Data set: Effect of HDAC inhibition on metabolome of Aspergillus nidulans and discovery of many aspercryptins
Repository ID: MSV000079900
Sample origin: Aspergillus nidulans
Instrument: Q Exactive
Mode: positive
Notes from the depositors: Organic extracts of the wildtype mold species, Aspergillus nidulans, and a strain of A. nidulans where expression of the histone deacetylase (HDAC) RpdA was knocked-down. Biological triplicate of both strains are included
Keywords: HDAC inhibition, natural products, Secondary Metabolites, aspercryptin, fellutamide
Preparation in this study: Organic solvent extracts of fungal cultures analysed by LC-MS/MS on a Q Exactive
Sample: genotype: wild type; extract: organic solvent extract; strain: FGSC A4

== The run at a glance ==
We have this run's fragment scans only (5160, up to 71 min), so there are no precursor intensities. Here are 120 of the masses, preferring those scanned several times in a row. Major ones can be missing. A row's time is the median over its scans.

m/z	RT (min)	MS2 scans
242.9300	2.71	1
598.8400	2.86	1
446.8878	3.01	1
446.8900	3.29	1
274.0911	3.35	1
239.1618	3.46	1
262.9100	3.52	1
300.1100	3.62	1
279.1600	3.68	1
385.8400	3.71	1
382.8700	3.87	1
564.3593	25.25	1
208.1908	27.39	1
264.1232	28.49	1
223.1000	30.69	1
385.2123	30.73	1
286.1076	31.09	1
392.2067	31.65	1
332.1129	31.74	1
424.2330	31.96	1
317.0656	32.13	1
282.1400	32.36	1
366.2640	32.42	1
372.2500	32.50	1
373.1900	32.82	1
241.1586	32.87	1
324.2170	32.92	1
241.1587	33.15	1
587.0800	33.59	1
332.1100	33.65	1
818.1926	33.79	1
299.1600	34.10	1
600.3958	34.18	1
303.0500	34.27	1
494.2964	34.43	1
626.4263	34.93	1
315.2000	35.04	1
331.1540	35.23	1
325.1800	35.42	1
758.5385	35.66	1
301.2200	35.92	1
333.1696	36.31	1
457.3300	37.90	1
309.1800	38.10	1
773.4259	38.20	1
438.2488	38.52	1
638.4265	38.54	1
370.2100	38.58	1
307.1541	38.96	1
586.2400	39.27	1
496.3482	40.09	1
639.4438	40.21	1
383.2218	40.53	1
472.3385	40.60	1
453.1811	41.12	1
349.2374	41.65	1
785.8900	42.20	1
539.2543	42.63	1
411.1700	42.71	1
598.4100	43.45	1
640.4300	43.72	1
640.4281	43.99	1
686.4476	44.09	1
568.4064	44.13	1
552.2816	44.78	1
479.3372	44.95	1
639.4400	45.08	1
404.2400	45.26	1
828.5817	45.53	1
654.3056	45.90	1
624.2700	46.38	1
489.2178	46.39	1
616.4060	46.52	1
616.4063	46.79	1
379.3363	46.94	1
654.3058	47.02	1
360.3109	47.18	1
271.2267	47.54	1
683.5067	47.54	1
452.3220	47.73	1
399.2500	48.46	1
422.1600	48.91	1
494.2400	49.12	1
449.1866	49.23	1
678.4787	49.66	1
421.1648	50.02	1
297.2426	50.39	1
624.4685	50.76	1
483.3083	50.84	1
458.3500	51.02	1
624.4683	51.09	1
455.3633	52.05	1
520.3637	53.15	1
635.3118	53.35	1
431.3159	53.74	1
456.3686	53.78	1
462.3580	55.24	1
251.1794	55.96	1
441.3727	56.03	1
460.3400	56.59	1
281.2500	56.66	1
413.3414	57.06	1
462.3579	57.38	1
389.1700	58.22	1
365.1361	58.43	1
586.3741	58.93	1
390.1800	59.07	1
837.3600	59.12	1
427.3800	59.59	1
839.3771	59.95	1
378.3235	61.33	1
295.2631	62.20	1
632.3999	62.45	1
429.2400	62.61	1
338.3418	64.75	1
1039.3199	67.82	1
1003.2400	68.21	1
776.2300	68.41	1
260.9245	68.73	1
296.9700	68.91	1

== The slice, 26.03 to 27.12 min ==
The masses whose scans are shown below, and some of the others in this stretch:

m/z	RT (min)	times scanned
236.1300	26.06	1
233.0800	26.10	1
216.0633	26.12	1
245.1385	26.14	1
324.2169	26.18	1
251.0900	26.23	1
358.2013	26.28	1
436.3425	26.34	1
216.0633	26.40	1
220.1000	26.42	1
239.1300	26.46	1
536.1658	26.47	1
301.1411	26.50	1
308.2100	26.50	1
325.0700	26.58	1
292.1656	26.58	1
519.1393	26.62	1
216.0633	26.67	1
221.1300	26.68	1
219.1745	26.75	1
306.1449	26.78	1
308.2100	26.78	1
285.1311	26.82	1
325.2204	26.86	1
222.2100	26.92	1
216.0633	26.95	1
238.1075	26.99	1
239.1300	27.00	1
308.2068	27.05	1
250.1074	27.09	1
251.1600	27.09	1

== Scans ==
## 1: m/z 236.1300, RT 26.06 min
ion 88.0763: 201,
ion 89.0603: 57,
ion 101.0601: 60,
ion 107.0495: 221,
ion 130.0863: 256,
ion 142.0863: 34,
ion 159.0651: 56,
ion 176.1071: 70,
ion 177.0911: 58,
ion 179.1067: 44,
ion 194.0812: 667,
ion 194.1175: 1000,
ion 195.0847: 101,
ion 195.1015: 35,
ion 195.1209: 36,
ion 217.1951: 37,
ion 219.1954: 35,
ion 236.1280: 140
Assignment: Likely formula C13H17NO3 ([M+H]+, ion C13H18NO3+). Confidence 0.73.
Assigned peaks:
236.1280 C13H18NO3+ (precursor)
194.1175 C11H16NO2+ (loss of C2H2O)
194.0812 C10H12NO3+ (loss of C3H6)
179.1067 C11H15O2+ (loss of C2H3NO)
177.0911 C11H13O2+ (loss of C2H5NO)
176.1071 C11H14NO+ (loss of C2H4O2)
130.0863 C6H12NO2+
107.0495 C7H7O+
101.0601 C5H9O2+
88.0763 C4H10NO+

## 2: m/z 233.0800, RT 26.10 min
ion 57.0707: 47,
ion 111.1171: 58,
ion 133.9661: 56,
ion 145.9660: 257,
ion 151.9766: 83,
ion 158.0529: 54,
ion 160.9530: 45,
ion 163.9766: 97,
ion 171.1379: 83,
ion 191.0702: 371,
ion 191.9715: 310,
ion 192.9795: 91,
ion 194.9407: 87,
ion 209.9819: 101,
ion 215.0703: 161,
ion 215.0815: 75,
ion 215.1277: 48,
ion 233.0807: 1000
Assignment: Tentative composition C13H13O4+.

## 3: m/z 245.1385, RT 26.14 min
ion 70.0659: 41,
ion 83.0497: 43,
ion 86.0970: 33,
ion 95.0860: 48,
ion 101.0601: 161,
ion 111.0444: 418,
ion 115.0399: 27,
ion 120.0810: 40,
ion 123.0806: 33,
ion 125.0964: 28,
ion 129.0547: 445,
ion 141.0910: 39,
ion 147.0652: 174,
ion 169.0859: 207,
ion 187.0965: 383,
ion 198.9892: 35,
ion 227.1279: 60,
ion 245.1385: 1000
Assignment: The ion is C12H21O5+. Confidence 0.99.
Assigned peaks:
245.1385 C12H21O5+ (precursor)
227.1279 C12H19O4+ (loss of H2O)
187.0965 C9H15O4+ (loss of C3H6O)
169.0859 C9H13O3+ (loss of C3H8O2)
147.0652 C6H11O4+ (loss of C6H10O)
141.0910 C8H13O2+
129.0547 C6H9O3+
125.0964 C8H13O+
123.0806 C8H11O+
115.0399 C5H7O3+
111.0444 C6H7O2+
101.0601 C5H9O2+
95.0860 C7H11+
83.0497 C5H7O+

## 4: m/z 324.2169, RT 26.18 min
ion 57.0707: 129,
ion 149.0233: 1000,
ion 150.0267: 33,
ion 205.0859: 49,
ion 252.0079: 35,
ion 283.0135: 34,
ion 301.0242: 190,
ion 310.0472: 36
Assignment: Likely formula C18H26O4 ([M+NH4]+, ion C18H30NO4+). Confidence 0.90.
Assigned peaks:
149.0233 C8H5O3+
57.0707 C4H9+

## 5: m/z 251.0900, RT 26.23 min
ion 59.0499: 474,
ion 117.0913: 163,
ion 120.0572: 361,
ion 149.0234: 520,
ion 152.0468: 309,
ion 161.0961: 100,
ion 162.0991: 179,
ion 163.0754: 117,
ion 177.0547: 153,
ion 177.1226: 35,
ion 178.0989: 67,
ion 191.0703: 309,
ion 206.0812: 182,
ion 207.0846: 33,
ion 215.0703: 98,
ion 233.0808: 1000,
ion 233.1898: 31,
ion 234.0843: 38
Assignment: Neutral losses: H2O to 233.0808, C2H4O2 to 191.0703. Candidate ion formulas, none certain: C7H16N4O4P+ 0.57. Top candidate: [M+H]+ of C7H15N4O4P. Assuming C7H16N4O4P+: assigned ions: 233.0808 C7H14N4O3P+, 59.0499 C3H7O+.

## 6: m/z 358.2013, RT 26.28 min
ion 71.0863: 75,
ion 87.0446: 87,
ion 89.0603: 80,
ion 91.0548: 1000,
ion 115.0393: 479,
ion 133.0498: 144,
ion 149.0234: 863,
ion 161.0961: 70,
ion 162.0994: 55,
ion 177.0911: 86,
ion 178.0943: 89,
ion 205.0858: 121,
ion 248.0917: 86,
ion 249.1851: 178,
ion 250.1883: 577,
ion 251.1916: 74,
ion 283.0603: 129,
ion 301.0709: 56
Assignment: Likely formula C21H24O4 ([M+NH4]+, ion C21H28NO4+). Confidence 0.85.
Assigned peaks:
249.1851 C16H25O2+
248.0917 C13H14NO4+
205.0858 C12H13O3+
177.0911 C11H13O2+
161.0961 C11H13O+
149.0234 C8H5O3+
133.0498 C5H9O4+
115.0393 C5H7O3+
91.0548 C7H7+
87.0446 C4H7O2+
71.0863 C5H11+

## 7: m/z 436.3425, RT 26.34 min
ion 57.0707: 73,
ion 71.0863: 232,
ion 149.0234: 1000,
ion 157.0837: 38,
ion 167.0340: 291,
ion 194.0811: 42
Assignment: Likely formula C26H42O4 ([M+NH4]+, ion C26H46NO4+). Confidence 0.93.
Assigned peaks:
194.0811 C10H12NO3+
167.0340 C8H7O4+
149.0234 C8H5O3+
71.0863 C5H11+
57.0707 C4H9+
Chance of each structure for C26H42O4 [M+NH4]+:
Dinonyl phthalate, CCCCCCCCCOC(=O)c1ccccc1C(=O)OCCCCCCCCC, p=11%
Octyl decyl phthalate, CCCCCCCCCCOC(=O)c1ccccc1C(=O)OCCCCCCCC, p=5%
1-O-heptyl 2-O-undecyl benzene-1,2-dicarboxylate, CCCCCCCCCCCOC(=O)c1ccccc1C(=O)OCCCCCCC, p=4%
bis(2-ethylheptyl) benzene-1,2-dicarboxylate, CCCCCC(CC)COC(=O)c1ccccc1C(=O)OCC(CC)CCCCC, p=3%
not listed, p=77%

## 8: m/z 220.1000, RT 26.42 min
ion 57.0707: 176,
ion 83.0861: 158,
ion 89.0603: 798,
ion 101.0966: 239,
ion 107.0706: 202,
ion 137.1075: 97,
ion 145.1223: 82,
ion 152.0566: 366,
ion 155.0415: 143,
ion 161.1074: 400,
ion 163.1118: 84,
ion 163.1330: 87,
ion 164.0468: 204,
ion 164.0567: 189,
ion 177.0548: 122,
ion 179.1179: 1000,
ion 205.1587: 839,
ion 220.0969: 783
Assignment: Fragments with one fitting formula: 107.0706 C4H11O3+, 101.0966 C6H13O+, 89.0603 C4H9O2+, 83.0861 C6H11+, 57.0707 C4H9+. Possible markers: 89.0603 (polyethylene glycol unit).

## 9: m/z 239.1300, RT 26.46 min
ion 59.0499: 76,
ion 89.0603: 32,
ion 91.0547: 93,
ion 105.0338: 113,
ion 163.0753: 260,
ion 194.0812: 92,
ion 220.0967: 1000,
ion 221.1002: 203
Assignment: Fragments with one fitting formula: 91.0547 C7H7+, 59.0499 C3H7O+.

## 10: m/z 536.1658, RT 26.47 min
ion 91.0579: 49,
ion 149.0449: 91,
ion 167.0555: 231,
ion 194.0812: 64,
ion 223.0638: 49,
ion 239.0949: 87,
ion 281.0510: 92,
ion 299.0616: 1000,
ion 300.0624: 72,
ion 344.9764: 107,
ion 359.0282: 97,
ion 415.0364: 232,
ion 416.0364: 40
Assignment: Likely siloxane background ion. Confidence 0.95.

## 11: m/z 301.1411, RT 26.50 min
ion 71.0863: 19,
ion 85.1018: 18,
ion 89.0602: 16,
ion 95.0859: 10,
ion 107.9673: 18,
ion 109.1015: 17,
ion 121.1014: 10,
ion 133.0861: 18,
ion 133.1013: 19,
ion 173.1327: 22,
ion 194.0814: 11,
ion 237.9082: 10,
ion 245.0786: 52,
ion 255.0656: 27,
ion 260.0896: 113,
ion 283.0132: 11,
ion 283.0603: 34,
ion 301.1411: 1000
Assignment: Tentative composition C16H22NaO4+.

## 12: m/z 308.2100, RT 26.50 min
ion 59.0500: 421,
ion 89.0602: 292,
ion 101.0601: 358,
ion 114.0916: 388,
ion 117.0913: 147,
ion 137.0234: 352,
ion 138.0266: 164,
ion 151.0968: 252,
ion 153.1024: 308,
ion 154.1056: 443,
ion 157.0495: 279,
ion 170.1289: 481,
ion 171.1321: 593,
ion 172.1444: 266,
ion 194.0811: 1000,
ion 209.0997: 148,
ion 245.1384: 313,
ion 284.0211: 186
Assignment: Fragments with one fitting formula: 172.1444 C8H18N3O+, 170.1289 C8H16N3O+, 117.0913 C6H13O2+, 114.0916 C6H12NO+, 101.0601 C5H9O2+, 89.0602 C4H9O2+, 59.0500 C3H7O+. Possible markers: 89.0602 (polyethylene glycol unit).

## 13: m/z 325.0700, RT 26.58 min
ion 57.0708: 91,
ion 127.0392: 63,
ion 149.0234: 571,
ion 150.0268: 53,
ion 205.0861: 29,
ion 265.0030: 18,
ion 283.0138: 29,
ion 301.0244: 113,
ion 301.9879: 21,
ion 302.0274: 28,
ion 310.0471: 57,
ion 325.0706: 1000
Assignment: Fragments with one fitting formula: 127.0392 C6H7O3+, 57.0708 C4H9+. Candidate ion formulas, none certain: C18H13O6+ 0.37.

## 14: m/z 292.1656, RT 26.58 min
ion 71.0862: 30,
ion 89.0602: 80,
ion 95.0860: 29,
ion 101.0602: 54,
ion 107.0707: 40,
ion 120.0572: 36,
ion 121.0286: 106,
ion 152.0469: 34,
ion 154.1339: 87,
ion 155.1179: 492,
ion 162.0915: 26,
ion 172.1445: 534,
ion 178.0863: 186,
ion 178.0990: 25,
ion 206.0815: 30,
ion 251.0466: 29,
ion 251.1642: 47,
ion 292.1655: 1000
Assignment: Tentative composition C15H22N3O3+. Confidence 0.62.
Assigned peaks:
292.1655 C15H22N3O3+ (precursor)
206.0815 C11H12NO3+ (loss of C4H10N2)
178.0990 C9H12N3O+
178.0863 C10H12NO2+
172.1445 C8H18N3O+
162.0915 C10H12NO+
155.1179 C8H15N2O+
154.1339 C8H16N3+
121.0286 C7H5O2+
107.0707 C4H11O3+
101.0602 C5H9O2+
95.0860 C7H11+
71.0862 C5H11+

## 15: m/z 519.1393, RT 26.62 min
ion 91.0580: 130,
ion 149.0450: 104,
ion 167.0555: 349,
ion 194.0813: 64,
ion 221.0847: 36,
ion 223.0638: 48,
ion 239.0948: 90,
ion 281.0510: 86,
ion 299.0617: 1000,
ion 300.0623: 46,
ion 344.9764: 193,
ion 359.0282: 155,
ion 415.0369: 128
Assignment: Likely siloxane background ion. Confidence 0.95.

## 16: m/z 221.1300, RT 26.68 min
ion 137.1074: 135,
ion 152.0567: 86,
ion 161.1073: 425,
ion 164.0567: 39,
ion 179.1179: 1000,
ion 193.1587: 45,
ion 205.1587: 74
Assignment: Likely formula C12H16N2O2 ([M+H]+, ion C12H17N2O2+). Confidence 0.95.
Assigned peaks:
179.1179 C10H15N2O+ (loss of C2H2O)
161.1073 C10H13N2+ (loss of C2H4O2)
137.1074 C8H13N2+ (loss of C4H4O2)

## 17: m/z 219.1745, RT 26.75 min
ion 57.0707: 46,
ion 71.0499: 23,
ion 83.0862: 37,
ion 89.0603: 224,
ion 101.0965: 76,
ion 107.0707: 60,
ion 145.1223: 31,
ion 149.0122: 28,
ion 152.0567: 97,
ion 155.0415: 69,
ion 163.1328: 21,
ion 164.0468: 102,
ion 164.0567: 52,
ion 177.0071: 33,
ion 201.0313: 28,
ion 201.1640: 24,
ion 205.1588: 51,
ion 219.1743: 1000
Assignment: Tentative composition C15H23O+.

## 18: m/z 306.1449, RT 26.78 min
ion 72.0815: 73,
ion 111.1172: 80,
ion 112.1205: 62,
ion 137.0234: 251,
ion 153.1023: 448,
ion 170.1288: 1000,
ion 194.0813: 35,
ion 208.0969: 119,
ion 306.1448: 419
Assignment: Likely formula C15H19N3O4 ([M+H]+, ion C15H20N3O4+). Confidence 0.75.
Assigned peaks:
306.1448 C15H20N3O4+ (precursor)
208.0969 C11H14NO3+ (loss of C4H6N2O)
170.1288 C8H16N3O+
153.1023 C8H13N2O+
137.0234 C7H5O3+
111.1172 C8H15+
72.0815 C4H10N+

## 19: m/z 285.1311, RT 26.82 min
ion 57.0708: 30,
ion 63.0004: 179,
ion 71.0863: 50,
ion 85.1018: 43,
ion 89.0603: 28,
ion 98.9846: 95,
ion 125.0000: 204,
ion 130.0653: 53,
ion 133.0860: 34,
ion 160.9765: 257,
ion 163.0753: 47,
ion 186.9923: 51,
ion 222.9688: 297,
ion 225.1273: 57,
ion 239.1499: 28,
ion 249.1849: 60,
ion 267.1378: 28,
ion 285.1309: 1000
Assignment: Fragments with one fitting formula: 130.0653 C9H8N+, 89.0603 C4H9O2+, 85.1018 C6H13+, 71.0863 C5H11+. Possible markers: 130.0653 (indole methylene).

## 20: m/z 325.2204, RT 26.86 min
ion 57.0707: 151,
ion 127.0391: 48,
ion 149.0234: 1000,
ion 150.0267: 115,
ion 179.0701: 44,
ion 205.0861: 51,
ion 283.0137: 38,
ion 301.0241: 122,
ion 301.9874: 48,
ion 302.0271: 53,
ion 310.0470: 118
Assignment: Tentative composition C18H30NO4+. What was isolated is the M+1 isotope of that ion. Confidence 0.72.

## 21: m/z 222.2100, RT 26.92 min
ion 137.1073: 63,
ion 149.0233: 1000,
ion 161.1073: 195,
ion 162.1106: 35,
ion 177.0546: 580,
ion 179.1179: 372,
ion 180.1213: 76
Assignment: Unknown.

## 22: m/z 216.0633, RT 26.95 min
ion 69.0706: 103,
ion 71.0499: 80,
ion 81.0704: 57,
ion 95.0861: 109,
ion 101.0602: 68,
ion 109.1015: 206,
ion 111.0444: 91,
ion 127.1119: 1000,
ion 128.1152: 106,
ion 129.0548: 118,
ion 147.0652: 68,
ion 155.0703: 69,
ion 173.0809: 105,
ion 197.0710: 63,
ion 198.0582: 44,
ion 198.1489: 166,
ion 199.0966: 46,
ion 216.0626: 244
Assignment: Fragments with one fitting formula: 111.0444 C6H7O2+, 101.0602 C5H9O2+, 81.0704 C6H9+, 71.0499 C4H7O+, 69.0706 C5H9+.

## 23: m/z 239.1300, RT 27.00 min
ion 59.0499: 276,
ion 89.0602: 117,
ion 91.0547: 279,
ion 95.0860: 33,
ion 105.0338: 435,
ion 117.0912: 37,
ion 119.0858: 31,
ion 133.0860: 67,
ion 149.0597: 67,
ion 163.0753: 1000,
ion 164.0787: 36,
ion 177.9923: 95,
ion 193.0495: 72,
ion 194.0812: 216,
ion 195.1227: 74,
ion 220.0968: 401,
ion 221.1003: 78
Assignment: Fragments with one fitting formula: 91.0547 C7H7+, 89.0602 C4H9O2+, 59.0499 C3H7O+. Possible markers: 91.0547 (benzyl or tropylium).

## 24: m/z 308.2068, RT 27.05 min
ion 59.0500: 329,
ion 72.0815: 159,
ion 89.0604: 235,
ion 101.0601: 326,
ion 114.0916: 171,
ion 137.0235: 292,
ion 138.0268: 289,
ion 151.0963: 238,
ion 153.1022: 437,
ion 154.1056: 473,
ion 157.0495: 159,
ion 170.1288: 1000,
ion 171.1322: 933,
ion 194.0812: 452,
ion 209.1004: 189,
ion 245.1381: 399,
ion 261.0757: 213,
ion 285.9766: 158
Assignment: Fragments with one fitting formula: 170.1288 C8H16N3O+, 114.0916 C6H12NO+, 101.0601 C5H9O2+, 89.0604 C4H9O2+, 72.0815 C4H10N+, 59.0500 C3H7O+. Possible markers: 89.0604 (polyethylene glycol unit).

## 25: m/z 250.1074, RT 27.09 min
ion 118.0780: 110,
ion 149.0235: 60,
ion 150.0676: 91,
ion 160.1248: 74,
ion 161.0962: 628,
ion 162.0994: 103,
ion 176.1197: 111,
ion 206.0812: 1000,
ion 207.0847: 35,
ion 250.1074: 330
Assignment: Tentative composition C13H16NO4+. Confidence 0.51.
Assigned peaks:
250.1074 C13H16NO4+ (precursor)
206.0812 C11H12NO3+ (loss of C2H4O)
176.1197 C12H16O+•
161.0962 C11H13O+ (loss of C2H3NO3)
149.0235 C8H5O3+
118.0780 C9H10+•

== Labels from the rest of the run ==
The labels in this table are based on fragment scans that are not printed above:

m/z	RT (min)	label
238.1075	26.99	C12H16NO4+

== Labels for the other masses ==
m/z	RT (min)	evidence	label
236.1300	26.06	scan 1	probably C13H17NO3 [M+H]+
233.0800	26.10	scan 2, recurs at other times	tentatively C13H13O4+ (perhaps background, or a peak's tail)
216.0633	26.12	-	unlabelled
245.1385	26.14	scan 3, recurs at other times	C12H21O5+ (perhaps background, or a peak's tail)
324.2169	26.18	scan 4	probably C18H26O4 [M+NH4]+
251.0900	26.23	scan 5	unlabelled
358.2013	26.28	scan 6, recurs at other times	probably C21H24O4 [M+NH4]+ (perhaps background, or a peak's tail)
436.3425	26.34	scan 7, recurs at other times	probably C26H42O4 [M+NH4]+ (perhaps background, or a peak's tail)
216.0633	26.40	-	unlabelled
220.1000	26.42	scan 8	unlabelled
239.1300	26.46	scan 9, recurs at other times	unlabelled (perhaps background, or a peak's tail)
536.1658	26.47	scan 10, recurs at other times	probably a siloxane background ion (perhaps background, or a peak's tail)
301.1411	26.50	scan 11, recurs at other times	tentatively C16H22NaO4+ (perhaps background, or a peak's tail)
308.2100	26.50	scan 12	unlabelled
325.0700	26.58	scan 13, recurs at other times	unlabelled (perhaps background, or a peak's tail)
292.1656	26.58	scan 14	tentatively C15H22N3O3+
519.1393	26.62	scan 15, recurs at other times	probably a siloxane background ion (perhaps background, or a peak's tail)
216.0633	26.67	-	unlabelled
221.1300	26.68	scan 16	probably C12H16N2O2 [M+H]+
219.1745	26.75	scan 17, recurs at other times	tentatively C15H23O+ (perhaps background, or a peak's tail)
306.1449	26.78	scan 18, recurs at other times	probably C15H19N3O4 [M+H]+ (perhaps background, or a peak's tail)
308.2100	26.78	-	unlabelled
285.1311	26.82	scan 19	unlabelled
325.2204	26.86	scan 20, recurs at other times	perhaps an isotope peak of C18H30NO4+ (perhaps background, or a peak's tail)
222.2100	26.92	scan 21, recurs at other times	unlabelled (perhaps background, or a peak's tail)
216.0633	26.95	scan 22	unlabelled
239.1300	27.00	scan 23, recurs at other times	unlabelled (perhaps background, or a peak's tail)
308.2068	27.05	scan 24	unlabelled
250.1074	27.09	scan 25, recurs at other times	tentatively C13H16NO4+ (perhaps background, or a peak's tail)
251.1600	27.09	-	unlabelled